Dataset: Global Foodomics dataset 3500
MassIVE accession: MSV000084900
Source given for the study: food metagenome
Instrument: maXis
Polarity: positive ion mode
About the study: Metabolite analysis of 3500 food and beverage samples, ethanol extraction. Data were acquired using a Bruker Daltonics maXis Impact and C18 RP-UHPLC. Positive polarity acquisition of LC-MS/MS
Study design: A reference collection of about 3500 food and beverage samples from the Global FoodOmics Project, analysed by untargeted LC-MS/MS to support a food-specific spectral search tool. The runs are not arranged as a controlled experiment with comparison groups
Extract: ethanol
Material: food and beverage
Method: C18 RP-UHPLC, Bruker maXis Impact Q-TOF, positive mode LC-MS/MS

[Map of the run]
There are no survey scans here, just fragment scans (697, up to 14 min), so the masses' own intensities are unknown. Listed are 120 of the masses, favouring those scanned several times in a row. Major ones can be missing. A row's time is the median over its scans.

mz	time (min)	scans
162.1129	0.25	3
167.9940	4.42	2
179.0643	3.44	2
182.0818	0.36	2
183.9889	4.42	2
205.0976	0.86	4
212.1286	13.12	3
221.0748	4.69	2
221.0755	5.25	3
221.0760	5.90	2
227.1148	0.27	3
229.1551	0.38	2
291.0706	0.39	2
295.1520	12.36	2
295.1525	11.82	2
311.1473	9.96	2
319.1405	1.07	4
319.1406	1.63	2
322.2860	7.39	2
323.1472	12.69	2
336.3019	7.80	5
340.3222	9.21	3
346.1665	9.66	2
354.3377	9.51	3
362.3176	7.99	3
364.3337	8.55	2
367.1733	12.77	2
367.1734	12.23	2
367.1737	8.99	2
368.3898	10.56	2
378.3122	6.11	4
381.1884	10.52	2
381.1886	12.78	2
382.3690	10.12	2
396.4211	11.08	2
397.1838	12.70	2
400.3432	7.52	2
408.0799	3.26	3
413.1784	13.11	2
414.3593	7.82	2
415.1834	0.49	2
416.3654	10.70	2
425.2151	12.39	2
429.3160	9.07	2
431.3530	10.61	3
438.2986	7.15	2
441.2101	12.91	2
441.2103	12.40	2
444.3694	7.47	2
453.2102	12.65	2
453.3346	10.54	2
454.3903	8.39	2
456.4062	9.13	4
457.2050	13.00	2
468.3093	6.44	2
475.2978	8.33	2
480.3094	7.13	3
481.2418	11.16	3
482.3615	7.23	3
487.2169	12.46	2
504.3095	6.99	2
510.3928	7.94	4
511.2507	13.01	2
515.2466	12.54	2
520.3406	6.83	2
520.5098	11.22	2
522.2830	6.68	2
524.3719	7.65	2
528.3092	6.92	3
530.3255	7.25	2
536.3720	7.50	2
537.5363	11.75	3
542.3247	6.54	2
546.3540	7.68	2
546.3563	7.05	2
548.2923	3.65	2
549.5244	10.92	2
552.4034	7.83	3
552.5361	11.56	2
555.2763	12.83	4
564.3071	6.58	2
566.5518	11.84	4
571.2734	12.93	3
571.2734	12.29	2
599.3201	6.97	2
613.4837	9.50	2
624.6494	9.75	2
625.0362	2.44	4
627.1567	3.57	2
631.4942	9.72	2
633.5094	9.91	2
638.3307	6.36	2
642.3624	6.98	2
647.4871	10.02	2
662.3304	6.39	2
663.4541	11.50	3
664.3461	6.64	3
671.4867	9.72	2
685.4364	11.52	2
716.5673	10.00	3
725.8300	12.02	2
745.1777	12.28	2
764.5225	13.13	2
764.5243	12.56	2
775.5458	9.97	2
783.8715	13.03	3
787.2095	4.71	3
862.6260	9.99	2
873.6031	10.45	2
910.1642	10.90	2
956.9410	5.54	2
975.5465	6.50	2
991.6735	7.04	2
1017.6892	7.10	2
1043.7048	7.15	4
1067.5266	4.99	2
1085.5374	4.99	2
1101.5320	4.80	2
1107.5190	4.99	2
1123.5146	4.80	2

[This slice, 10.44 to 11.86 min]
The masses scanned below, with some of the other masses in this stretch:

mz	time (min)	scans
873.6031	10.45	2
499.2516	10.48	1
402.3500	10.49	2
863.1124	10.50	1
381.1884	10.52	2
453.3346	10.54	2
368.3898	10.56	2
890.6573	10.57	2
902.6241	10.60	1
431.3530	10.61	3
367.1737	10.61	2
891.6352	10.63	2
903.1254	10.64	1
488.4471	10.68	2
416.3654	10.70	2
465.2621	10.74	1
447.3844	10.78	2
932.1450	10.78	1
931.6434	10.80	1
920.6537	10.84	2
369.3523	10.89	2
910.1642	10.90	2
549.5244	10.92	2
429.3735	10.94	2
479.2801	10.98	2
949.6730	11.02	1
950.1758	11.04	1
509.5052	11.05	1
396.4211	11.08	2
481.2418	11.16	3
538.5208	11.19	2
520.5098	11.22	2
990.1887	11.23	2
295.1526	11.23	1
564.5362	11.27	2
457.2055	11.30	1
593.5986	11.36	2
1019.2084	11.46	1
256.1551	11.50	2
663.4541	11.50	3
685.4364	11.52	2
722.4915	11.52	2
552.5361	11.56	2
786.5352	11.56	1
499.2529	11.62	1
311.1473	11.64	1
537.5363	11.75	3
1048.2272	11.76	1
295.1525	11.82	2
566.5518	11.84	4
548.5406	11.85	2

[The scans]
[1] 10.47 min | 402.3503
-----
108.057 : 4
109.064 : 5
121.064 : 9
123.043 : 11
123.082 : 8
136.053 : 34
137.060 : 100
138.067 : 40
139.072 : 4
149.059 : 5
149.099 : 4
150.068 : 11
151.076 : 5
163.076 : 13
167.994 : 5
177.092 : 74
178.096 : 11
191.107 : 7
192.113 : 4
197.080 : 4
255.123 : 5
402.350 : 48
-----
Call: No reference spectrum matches. Formula: undetermined. Fragments with one fitting formula: 138.067 C6H8N3O+, 123.082 C8H11O+.

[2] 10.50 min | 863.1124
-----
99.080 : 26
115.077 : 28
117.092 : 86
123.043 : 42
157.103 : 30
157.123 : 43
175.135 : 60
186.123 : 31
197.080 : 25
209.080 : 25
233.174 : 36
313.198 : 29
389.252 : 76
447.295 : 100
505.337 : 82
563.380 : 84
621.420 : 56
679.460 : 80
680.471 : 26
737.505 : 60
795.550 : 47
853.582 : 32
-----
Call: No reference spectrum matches. Formula: undetermined. Fragments with one fitting formula: 157.123 C9H17O2+, 157.103 C12H13+.

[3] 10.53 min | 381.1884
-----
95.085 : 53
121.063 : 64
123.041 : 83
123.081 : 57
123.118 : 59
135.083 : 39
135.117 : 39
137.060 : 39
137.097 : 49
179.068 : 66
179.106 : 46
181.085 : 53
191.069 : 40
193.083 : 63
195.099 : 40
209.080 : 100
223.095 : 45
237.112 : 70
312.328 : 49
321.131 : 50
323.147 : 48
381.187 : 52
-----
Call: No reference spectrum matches. Formula: undetermined. Fragments with one fitting formula: 137.097 C9H13O+, 137.060 C8H9O2+, 123.118 C9H15+, 123.081 C8H11O+.

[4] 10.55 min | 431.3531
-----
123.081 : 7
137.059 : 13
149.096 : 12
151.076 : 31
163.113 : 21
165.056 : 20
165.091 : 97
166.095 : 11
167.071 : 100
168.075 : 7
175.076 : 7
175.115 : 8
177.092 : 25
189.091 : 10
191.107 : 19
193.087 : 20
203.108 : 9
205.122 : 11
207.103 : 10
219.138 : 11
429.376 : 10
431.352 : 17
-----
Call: Best ion formula, uncertain: C28H47O3+. A better scan would help confirm this. (p = 0.78).
Peaks:
- 123.081: C8H11O+
- 137.059: C8H9O2+
- 149.096: C10H13O+
- 151.076: C9H11O2+
- 163.113: C11H15O+
- 165.056: C9H9O3+
- 165.091: C10H13O2+
- 167.071: C9H11O3+
- 175.076: C11H11O2+
- 177.092: C11H13O2+
- 189.091: C12H13O2+
- 191.107: C12H15O2+
- 193.087: C11H13O3+
- 203.108: C13H15O2+
- 205.122: C13H17O2+
- 207.103: C12H15O3+
- 219.138: C14H19O2+
- 431.352: precursor

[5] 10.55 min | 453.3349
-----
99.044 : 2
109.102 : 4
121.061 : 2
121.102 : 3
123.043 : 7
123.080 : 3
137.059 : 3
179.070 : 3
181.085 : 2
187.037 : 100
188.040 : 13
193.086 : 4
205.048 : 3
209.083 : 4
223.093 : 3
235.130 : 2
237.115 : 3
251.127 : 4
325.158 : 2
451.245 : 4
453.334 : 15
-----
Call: Best ion formula, uncertain: C28H46NaO3+. Another ion of the same compound would help confirm this. (p = 0.78).
Peaks:
- 187.037: C9H8NaO3+
- 453.334: precursor

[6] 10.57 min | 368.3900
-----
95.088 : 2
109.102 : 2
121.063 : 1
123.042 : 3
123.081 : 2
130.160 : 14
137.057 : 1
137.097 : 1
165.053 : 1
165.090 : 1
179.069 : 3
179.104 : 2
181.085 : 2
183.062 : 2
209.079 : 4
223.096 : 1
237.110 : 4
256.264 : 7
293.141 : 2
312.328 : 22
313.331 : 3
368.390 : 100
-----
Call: The ion is C24H50NO+. A better scan would help confirm this. (p = 0.94).
Peaks:
- 109.102: C8H13+
- 130.160: C8H20N+
- 256.264: C16H34NO+
- 312.328: C20H42NO+
- 368.390: precursor

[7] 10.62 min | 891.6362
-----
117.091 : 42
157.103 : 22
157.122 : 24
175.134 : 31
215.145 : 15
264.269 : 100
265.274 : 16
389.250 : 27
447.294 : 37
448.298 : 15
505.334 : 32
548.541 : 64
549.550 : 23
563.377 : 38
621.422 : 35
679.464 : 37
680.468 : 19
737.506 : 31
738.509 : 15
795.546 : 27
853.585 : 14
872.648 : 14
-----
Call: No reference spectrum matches. Formula: undetermined. Fragments with one fitting formula: 117.091 C6H13O2+.

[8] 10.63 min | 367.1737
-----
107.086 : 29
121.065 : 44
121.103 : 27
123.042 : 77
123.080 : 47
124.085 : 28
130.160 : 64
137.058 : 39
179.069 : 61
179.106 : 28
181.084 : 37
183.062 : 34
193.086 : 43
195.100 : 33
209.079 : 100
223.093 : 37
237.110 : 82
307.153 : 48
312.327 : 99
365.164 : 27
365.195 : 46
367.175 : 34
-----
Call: Best ion formula, uncertain: C17H28NaO7+. (p = 0.50).
Peaks:
- 107.086: C8H11+
- 121.065: C8H9O+
- 121.103: C9H13+
- 123.080: C8H11O+
- 137.058: C6H10NaO2+
- 179.069: C8H12NaO3+
- 179.106: C9H16NaO2+
- 181.084: C8H14NaO3+
- 193.086: C11H13O3+
- 195.100: C9H16NaO3+
- 209.079: C9H14NaO4+
- 307.153: C15H24NaO5+
- 367.175: precursor

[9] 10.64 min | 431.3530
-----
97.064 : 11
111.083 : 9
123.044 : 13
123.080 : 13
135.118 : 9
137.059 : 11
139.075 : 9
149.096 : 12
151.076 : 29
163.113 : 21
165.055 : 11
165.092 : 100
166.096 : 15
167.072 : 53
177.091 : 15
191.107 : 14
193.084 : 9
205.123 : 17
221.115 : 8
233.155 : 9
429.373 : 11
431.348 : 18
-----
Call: Best ion formula, uncertain: C28H47O3+. A better scan would help confirm this. (p = 0.70).
Structure candidates for C28H46O3 [M+H]+, most likely first:
- 0.07 CC1=C(C)C2=C(CCC(C)(CCCC(C)CCCC(C)CCCC(C)C)O2)C(=O)C1=O
- 0.04 CC(=CCC1=C(O)C(C)=C(C)C(=O)C1=O)CCCC(C)CCCC(C)CCCC(C)C
- 0.03 Cc1c(O)cc2c(c1C)OC(C)(CCCC(C)CCCC(C)CCCC(C)C)CC2=O
- 0.86 not listed
Peaks:
- 97.064: C6H9O+
- 123.080: C8H11O+
- 139.075: C8H11O2+
- 149.096: C10H13O+
- 151.076: C9H11O2+
- 163.113: C11H15O+
- 165.055: C9H9O3+
- 165.092: C10H13O2+
- 167.072: C9H11O3+
- 177.091: C11H13O2+
- 191.107: C12H15O2+
- 205.123: C13H17O2+
- 233.155: C15H21O2+

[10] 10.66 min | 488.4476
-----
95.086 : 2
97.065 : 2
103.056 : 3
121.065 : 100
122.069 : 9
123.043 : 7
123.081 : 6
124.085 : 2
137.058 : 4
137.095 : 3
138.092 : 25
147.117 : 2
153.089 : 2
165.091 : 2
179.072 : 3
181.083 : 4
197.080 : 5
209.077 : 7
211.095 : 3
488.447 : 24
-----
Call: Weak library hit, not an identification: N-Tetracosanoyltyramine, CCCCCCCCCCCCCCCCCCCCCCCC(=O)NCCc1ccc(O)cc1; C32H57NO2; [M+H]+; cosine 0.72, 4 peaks. Tentative formulas, best first: C32H58NO2+, score 0.79. The first would be C32H57NO2 as [M+H]+. If C32H58NO2+: fragment formulas: 138.092 C8H12NO+, 123.081 C8H11O+, 121.065 C8H9O+.

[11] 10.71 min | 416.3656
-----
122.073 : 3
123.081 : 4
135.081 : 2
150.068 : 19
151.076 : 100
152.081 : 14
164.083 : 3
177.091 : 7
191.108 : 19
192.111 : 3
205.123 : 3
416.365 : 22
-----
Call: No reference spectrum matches. Tentative formulas, best first: C24H51NO2P+, score 0.09.

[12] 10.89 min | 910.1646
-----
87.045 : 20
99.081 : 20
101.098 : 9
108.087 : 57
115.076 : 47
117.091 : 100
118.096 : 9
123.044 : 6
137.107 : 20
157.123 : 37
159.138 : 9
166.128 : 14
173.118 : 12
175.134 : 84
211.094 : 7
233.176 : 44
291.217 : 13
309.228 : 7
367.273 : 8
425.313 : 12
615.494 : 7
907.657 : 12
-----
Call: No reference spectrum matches. Formula: undetermined. Fragments with one fitting formula: 173.118 C9H17O3+, 157.123 C9H17O2+, 117.091 C6H13O2+, 115.076 C6H11O2+, 99.081 C6H11O+, 87.045 C4H7O2+.

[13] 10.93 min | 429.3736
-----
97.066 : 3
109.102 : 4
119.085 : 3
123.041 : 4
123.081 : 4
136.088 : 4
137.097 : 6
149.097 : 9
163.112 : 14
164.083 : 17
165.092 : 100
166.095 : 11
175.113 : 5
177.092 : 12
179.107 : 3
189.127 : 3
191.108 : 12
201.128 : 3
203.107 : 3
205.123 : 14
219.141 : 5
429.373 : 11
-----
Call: Likely formula C29H48O2 ([M+H]+, ion C29H49O2+). (p = 0.73). Class: Prenol lipids.
Peaks:
- 123.081: C8H11O+
- 137.097: C9H13O+
- 149.097: C10H13O+
- 163.112: C11H15O+
- 164.083: C10H12O2+•
- 165.092: C10H13O2+
- 175.113: C12H15O+
- 177.092: C11H13O2+
- 191.108: C12H15O2+
- 205.123: C13H17O2+
- 429.373: precursor

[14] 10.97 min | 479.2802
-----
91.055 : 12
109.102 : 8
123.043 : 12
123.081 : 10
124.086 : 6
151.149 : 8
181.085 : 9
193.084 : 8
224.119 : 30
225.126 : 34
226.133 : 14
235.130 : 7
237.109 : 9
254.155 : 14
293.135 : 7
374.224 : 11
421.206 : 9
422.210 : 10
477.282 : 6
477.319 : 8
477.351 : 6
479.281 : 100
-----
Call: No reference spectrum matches. Formula: undetermined. Fragments with one fitting formula: 151.149 C11H19+, 109.102 C8H13+, 91.055 C7H7+. Commonly read as 91.055 (benzyl or tropylium), though other structures fit.

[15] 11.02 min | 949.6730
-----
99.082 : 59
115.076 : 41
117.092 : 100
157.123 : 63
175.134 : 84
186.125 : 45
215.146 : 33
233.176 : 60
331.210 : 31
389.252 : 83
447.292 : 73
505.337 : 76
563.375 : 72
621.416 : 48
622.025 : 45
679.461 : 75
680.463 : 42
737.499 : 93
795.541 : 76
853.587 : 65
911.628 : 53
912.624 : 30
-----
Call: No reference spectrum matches. Formula: undetermined. Fragments with one fitting formula: 157.123 C9H17O2+, 117.092 C6H13O2+, 115.076 C6H11O2+.

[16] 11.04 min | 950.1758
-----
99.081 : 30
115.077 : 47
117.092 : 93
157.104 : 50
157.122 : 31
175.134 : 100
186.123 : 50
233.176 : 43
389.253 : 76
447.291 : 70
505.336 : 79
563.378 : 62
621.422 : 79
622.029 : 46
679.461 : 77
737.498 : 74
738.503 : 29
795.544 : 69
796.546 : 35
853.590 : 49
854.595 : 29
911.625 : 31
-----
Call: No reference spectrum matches. Formula: undetermined. Fragments with one fitting formula: 117.092 C6H13O2+, 99.081 C6H11O+.

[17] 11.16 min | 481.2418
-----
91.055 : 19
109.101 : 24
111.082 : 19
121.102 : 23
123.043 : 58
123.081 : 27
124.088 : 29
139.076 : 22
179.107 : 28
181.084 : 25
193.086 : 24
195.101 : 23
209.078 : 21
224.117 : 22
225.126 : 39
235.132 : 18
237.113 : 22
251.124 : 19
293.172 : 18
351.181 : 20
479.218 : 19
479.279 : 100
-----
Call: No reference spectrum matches. Formula: undetermined. Fragments with one fitting formula: 124.088 C6H10N3+, 123.081 C8H11O+, 111.082 C7H11O+, 91.055 C7H7+. Commonly read as 91.055 (benzyl or tropylium), though other structures fit.

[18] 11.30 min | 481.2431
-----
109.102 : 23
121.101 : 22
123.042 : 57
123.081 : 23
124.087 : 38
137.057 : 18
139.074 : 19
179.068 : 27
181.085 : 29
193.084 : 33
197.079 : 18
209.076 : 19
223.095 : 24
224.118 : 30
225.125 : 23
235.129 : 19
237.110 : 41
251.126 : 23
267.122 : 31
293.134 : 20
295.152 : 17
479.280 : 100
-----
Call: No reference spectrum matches. Formula: undetermined. Fragments with one fitting formula: 123.081 C8H11O+, 109.102 C8H13+.

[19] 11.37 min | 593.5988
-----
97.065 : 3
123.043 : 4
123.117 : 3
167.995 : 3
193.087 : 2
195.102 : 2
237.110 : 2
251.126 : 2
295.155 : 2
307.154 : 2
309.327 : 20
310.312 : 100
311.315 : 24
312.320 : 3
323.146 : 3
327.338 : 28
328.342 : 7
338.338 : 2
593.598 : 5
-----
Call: [M+H]+ of C38H76N2O2; probably CCCCCCCCCCCCCCCCCC(=O)NCCNC(=O)CCCCCCCCCCCCCCCCC or a near isomer. (p = 0.73). Class: Fatty Acyls.
Peaks:
- 309.327: C20H41N2+
- 310.312: C20H40NO+
- 327.338: C20H43N2O+
- 593.598: precursor

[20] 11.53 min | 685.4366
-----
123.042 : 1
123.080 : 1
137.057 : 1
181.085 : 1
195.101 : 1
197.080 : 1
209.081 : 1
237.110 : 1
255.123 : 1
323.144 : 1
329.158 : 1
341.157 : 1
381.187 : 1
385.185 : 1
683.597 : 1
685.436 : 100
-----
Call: Best ion formula, uncertain: C42H63NaO4P+. Another ion of the same compound would help confirm this.

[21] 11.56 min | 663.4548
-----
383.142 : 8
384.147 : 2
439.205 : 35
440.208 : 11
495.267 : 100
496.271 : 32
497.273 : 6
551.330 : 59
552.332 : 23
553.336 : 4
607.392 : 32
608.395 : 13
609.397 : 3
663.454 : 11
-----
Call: Tris(2,4-di-tert-butylphenyl)phosphate, C42H63O4P, [M+H]+, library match (level 2). SMILES CC(C)(C)c1cc(C(C)(C)C)ccc1OP(=O)(Oc1ccc(C(C)(C)C)cc1C(C)(C)C)Oc1ccc(C(C)(C)C)cc1C(C)(C)C. Belongs to Organic acids and derivatives > Organic phosphoric acids and derivatives.
Peaks:
- 383.142: C22H24O4P+
- 439.205: C26H32O4P+
- 495.267: C30H40O4P+
- 551.330: C34H48O4P+
- 663.454: precursor

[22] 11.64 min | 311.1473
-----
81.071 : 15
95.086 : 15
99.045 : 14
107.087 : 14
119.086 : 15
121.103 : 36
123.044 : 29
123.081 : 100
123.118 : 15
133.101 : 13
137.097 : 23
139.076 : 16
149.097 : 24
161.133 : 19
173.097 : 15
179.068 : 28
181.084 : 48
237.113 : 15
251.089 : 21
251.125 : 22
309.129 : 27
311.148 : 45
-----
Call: Best ion formula, uncertain: C14H24NaO6+. This spectrum alone may not be enough to confirm it. (p = 0.75).
Peaks:
- 81.071: C6H9+
- 95.086: C7H11+
- 99.045: C5H7O2+
- 119.086: C9H11+
- 123.081: C8H11O+
- 123.118: C9H15+
- 133.101: C10H13+
- 137.097: C9H13O+
- 139.076: C8H11O2+
- 149.097: C10H13O+
- 161.133: C12H17+
- 173.097: C12H13O+
- 179.068: C8H12NaO3+
- 181.084: C8H14NaO3+
- 237.113: C13H17O4+
- 311.148: precursor

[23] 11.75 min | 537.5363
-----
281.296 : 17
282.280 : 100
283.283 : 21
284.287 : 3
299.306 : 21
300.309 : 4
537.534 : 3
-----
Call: [M+H]+ of C34H68N2O2; a weak lead is N-[2-(hexadecanoylamino)ethyl]hexadecanamide, CCCCCCCCCCCCCCCC(=O)NCCNC(=O)CCCCCCCCCCCCCCC or something close to it. (p = 0.68). Class: Fatty Acyls.
Peaks:
- 281.296: C18H37N2+
- 282.280: C18H36NO+
- 299.306: C18H39N2O+
- 537.534: precursor

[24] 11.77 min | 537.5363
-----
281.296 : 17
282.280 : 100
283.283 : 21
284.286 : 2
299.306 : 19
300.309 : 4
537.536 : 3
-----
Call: [M+H]+ of C34H68N2O2; a weak lead is N-[2-(hexadecanoylamino)ethyl]hexadecanamide, CCCCCCCCCCCCCCCC(=O)NCCNC(=O)CCCCCCCCCCCCCCC or something close to it. (p = 0.68). Class: Fatty Acyls.
Peaks:
- 281.296: C18H37N2+
- 282.280: C18H36NO+
- 299.306: C18H39N2O+
- 537.536: precursor

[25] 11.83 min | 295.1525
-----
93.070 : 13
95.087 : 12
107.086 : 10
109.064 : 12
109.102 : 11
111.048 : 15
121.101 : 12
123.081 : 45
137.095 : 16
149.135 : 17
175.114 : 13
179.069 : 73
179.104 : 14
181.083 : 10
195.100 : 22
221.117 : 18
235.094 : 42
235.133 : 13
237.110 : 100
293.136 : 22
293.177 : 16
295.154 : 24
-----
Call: Best ion formula, uncertain: C14H24NaO5+. A better scan would help confirm this. (p = 0.78).
Structure candidates for C14H24O5 [M+Na]+, most likely first:
- 0.12 1,2-bis[(4S)-2,2-dimethyl-1,3-dioxolan-4-yl]but-3-en-2-ol, C=CC(O)(CC1COC(C)(C)O1)C1COC(C)(C)O1
- 0.88 not listed
Peaks:
- 93.070: C7H9+
- 95.087: C7H11+
- 107.086: C8H11+
- 109.064: C5H10NaO+
- 109.102: C8H13+
- 123.081: C8H11O+
- 137.095: C7H14NaO+
- 179.069: C8H12NaO3+
- 195.100: C9H16NaO3+
- 221.117: C13H17O3+
- 235.094: C11H16NaO4+
- 235.133: C14H19O3+
- 295.154: precursor

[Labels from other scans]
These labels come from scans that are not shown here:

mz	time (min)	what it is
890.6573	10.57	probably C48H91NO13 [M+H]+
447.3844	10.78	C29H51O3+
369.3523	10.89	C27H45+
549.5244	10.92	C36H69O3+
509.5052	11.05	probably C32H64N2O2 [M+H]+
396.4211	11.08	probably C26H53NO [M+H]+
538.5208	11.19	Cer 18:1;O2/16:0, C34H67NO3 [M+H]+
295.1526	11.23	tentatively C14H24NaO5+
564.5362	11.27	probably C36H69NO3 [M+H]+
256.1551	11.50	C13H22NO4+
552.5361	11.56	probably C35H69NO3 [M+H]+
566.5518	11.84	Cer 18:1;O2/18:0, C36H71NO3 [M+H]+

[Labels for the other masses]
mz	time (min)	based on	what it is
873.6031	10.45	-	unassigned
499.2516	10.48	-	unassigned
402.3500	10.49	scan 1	unassigned
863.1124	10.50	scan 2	unassigned
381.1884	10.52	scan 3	unassigned
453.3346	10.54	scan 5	tentatively C28H46NaO3+
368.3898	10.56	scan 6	probably C24H50NO+
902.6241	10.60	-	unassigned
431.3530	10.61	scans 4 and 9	tentatively C28H47O3+
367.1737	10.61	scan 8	tentatively C17H28NaO7+
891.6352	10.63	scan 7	unassigned
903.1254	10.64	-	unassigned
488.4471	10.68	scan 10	unassigned
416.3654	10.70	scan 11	unassigned
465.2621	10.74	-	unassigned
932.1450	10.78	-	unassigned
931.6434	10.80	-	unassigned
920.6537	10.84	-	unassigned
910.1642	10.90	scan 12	unassigned
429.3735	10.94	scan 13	probably C29H48O2 [M+H]+
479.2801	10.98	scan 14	unassigned
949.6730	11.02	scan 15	unassigned
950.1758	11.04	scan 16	unassigned
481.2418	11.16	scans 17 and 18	unassigned
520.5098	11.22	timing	probably [M+H-H2O]+ of the molecule that gives 538.5208 (Cer 18:1;O2/16:0)
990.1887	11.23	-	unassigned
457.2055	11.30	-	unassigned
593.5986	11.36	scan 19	likely CCCCCCCCCCCCCCCCCC(=O)NCCNC(=O)CCCCCCCCCCCCCCCCC or an isomer, C38H76N2O2 [M+H]+, usually a lab contaminant
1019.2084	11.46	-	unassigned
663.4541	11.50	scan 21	putatively Tris(2,4-di-tert-butylphenyl)phosphate, C42H63O4P [M+H]+, usually a lab contaminant
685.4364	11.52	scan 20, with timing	probably [M+Na]+ of the molecule that gives 663.4541 (putatively Tris(2,4-di-tert-butylphenyl)phosphate), usually a lab contaminant
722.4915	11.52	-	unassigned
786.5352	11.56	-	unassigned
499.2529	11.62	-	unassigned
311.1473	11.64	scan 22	tentatively C14H24NaO6+
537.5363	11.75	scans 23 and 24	tentatively N-[2-(hexadecanoylamino)ethyl]hexadecanamide or an isomer, C34H68N2O2 [M+H]+, usually a lab contaminant
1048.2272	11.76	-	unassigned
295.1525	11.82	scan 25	tentatively C14H24NaO5+
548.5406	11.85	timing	probably [M+H-H2O]+ of the molecule that gives 566.5518 (Cer 18:1;O2/18:0)

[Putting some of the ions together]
- At 11.19 min, 2 masses probably come from one molecule, Cer 18:1;O2/16:0 (C34H67NO3): 538.5208 [M+H]+ and 520.5098 [M+H-H2O]+.
- At 11.50 min, 2 masses probably come from one molecule, putatively Tris(2,4-di-tert-butylphenyl)phosphate (C42H63O4P), usually a lab contaminant: 663.4541 [M+H]+ and 685.4364 [M+Na]+.
- At 11.84 min, 2 masses probably come from one molecule, Cer 18:1;O2/18:0 (C36H71NO3): 566.5518 [M+H]+ and 548.5406 [M+H-H2O]+.